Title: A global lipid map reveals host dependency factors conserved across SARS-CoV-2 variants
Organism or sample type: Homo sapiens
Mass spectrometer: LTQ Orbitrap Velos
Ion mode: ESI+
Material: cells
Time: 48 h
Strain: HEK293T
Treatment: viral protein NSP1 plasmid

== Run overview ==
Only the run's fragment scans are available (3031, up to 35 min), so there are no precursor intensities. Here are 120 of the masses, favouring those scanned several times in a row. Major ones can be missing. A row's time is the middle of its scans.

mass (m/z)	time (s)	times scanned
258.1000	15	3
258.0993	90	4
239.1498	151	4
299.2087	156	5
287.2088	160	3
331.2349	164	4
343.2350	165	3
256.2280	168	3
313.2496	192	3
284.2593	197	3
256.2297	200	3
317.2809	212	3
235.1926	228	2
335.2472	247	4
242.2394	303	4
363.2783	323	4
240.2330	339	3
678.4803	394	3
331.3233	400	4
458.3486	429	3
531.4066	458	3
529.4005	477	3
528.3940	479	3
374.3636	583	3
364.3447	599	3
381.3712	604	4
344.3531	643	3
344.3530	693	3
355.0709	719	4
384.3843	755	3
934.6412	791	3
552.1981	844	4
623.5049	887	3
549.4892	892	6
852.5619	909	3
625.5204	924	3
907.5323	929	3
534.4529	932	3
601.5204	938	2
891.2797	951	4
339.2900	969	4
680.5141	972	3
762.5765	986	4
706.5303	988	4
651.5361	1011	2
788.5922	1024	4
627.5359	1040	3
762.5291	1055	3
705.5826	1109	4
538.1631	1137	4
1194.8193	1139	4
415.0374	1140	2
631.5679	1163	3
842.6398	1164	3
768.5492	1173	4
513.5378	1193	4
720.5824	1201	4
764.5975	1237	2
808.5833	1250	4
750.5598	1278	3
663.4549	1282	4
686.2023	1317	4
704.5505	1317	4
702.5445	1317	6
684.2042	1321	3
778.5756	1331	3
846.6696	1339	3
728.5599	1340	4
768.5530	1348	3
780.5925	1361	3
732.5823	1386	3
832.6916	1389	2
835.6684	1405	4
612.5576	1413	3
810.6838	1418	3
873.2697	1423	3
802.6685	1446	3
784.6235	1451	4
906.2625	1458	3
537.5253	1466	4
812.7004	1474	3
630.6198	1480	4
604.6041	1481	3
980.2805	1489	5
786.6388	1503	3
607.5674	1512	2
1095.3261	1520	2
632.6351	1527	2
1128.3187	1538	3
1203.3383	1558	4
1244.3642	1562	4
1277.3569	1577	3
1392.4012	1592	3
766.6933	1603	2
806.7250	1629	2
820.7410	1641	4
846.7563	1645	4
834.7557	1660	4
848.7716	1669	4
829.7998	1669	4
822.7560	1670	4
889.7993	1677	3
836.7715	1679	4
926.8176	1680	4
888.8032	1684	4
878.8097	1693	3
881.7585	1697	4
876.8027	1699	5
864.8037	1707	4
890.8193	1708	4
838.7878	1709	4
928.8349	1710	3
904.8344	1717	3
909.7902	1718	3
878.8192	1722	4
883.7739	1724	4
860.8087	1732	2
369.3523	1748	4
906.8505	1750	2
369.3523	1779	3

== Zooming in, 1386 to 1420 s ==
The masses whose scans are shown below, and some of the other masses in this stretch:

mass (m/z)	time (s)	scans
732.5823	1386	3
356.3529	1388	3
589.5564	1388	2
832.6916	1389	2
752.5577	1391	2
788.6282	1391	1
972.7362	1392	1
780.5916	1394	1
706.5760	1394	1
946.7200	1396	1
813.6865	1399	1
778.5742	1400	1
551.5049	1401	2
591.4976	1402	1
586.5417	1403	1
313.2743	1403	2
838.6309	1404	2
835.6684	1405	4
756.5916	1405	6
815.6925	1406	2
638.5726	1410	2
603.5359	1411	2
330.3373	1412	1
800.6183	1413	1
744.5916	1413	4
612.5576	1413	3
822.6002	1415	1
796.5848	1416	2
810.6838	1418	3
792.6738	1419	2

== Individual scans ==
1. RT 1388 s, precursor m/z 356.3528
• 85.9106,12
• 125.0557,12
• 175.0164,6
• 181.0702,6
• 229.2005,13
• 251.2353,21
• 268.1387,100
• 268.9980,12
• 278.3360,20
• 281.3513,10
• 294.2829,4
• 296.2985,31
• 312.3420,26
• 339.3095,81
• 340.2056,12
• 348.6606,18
Ion formula C22H46NO2+; adduct and structure open. Some main peaks are unassigned, so the spectrum may be mixed.

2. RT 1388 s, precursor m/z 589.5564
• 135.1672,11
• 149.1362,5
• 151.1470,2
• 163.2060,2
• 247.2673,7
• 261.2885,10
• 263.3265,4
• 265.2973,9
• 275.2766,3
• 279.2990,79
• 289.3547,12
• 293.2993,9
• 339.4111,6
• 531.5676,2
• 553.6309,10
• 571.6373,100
Ion formula C39H73O3+; adduct and structure open. A better scan would help confirm this. Some main peaks are unassigned, so the spectrum may be mixed.

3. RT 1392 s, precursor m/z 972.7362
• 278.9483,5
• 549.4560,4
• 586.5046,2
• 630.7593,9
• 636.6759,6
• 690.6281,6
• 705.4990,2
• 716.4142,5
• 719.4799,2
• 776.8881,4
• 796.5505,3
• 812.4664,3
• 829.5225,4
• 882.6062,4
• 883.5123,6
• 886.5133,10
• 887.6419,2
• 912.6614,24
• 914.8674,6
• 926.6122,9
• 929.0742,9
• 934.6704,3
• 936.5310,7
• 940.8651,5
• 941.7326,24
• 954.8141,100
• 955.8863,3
Ion formula probably C54H102NO13+. A better scan would help confirm this.

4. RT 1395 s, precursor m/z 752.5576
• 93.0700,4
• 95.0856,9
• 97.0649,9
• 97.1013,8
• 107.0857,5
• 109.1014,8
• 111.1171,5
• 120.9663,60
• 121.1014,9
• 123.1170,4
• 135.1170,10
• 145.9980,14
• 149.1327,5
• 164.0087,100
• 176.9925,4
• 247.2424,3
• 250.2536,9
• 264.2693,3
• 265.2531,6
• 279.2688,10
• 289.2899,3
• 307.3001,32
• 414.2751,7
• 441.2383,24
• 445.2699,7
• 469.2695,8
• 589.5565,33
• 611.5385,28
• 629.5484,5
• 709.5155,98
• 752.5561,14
Precursor loses C2H8NO4P to 611.5385. Likely formula C41H80NO7P ([M+Na]+, ion C41H80NNaO7P+). A better scan would help confirm this. Estimated probability 0.76.

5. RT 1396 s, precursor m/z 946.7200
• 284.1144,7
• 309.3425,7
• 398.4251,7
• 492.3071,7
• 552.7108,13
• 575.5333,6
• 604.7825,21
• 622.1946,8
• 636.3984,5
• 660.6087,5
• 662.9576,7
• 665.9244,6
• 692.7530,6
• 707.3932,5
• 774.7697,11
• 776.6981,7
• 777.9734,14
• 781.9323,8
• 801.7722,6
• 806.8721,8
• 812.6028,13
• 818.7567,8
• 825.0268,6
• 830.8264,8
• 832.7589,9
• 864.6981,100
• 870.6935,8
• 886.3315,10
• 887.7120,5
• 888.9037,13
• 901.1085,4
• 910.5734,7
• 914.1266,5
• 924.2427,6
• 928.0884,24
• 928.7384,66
Ion formula probably C52H100NO13+. A better scan would help confirm this.

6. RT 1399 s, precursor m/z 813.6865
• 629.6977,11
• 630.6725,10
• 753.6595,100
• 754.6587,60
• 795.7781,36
Ion formula probably C47H94N2O6P+. A better scan would help confirm this.

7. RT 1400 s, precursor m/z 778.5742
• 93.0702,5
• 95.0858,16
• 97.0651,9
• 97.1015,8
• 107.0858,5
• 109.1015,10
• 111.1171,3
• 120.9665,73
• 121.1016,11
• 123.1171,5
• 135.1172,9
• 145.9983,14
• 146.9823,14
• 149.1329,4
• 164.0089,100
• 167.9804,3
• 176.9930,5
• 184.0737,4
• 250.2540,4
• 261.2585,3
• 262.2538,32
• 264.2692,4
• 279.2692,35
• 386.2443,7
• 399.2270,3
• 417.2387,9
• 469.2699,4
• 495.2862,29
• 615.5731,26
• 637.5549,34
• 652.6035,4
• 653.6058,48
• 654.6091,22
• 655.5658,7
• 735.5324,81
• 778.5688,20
Precursor loses C2H8NO4P to 637.5549. Likely formula C43H82NO7P ([M+Na]+, ion C43H82NNaO7P+). Estimated probability 0.78. Likely class: Glycerophospholipids.

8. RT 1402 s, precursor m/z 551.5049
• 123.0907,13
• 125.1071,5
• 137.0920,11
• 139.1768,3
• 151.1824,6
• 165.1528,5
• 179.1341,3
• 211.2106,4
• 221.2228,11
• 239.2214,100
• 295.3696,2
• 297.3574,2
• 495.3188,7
Ion formula C35H67O4+; adduct and structure open. A better scan would help confirm this. Some main peaks are unassigned, so the spectrum may be mixed.

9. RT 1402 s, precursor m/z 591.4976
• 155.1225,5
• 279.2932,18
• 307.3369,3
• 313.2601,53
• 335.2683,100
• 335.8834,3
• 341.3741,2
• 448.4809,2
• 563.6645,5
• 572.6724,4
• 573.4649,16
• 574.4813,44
Ion formula probably C35H68NaO5+. This ion alone may not settle the call.

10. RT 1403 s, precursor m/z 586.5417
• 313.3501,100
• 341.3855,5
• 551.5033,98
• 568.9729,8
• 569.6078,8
Ion formula C35H72NO5+; adduct and structure open.

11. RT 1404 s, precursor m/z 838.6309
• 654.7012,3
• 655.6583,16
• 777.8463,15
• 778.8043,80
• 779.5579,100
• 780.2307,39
Precursor loses C3H9N to 779.5579. Ion formula probably C46H90NNaO8P+. Some main peaks are unassigned, so the spectrum may be mixed.

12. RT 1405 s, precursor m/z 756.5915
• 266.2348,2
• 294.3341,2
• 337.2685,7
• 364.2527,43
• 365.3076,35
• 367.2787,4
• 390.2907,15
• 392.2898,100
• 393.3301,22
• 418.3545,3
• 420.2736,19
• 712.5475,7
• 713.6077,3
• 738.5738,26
Ion formula C43H83NO7P+; adduct and structure open. A better scan would help confirm this.

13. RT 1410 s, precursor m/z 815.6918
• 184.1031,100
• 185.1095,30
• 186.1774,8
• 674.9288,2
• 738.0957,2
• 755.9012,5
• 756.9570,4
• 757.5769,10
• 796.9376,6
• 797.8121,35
Ion formula probably C47H94N2O6P+. What was isolated is the M+2 isotope of that ion.

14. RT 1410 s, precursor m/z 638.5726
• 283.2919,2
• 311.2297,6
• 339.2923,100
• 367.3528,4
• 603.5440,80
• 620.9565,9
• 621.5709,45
Ion formula probably C39H76NO5+. Estimated probability 0.82. Likely class: Glycerolipids.

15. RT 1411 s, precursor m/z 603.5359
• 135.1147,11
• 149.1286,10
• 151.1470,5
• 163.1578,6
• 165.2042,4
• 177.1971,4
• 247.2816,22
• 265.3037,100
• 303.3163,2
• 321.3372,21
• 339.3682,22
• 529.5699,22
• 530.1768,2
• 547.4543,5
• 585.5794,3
Ion formula probably C39H71O4+. Some main peaks are unassigned, so the spectrum may be mixed.

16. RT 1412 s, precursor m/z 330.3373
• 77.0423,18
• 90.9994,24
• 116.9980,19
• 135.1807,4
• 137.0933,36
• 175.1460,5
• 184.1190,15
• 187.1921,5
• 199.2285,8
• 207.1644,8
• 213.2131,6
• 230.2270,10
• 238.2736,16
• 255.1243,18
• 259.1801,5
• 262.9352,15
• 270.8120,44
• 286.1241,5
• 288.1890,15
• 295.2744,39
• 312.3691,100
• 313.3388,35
Ion formula probably C20H44NO2+. Some main peaks are unassigned, so the spectrum may be mixed.

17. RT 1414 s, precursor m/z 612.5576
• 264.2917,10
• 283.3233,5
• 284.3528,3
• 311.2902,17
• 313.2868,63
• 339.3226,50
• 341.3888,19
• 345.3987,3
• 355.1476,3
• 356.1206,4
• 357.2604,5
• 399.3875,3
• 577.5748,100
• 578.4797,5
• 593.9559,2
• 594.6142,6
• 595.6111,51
Ion formula C37H74NO5+; adduct and structure open. A better scan would help confirm this. Some main peaks are unassigned, so the spectrum may be mixed.

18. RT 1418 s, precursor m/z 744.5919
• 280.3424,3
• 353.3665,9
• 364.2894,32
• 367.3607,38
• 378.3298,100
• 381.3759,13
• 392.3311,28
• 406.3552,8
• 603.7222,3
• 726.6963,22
Ion formula probably C42H83NO7P+. A better scan would help confirm this. Estimated probability 0.69.

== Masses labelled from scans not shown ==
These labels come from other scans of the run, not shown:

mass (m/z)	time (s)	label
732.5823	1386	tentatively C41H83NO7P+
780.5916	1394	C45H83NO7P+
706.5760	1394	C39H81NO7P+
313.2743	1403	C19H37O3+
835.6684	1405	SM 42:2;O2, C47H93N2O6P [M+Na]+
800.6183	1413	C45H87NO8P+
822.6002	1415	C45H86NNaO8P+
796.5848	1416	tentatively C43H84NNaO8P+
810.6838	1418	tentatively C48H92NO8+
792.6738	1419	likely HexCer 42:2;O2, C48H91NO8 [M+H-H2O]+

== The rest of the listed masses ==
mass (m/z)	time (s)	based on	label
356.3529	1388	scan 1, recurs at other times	probably C22H46NO2+ (the spectrum may be mixed) (perhaps background, or a peak's tail)
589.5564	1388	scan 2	probably C39H73O3+ (the spectrum may be mixed)
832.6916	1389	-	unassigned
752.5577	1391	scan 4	probably C41H80NO7P [M+Na]+
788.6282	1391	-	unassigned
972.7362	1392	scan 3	tentatively C54H102NO13+
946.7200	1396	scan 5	tentatively C52H100NO13+
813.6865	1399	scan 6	tentatively C47H94N2O6P+
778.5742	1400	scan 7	probably C43H82NO7P [M+Na]+
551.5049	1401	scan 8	probably C35H67O4+ (the spectrum may be mixed)
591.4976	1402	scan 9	tentatively C35H68NaO5+
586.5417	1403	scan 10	probably C35H72NO5+
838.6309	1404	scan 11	tentatively C46H90NNaO8P+ (the spectrum may be mixed)
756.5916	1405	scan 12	probably C43H83NO7P+
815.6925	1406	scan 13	perhaps an isotope peak of C47H94N2O6P+
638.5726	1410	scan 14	tentatively C39H76NO5+
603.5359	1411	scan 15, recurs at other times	tentatively C39H71O4+ (the spectrum may be mixed) (perhaps background, or a peak's tail)
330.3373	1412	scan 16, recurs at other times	tentatively C20H44NO2+ (the spectrum may be mixed) (perhaps background, or a peak's tail)
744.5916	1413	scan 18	tentatively C42H83NO7P+
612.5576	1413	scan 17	probably C37H74NO5+ (the spectrum may be mixed)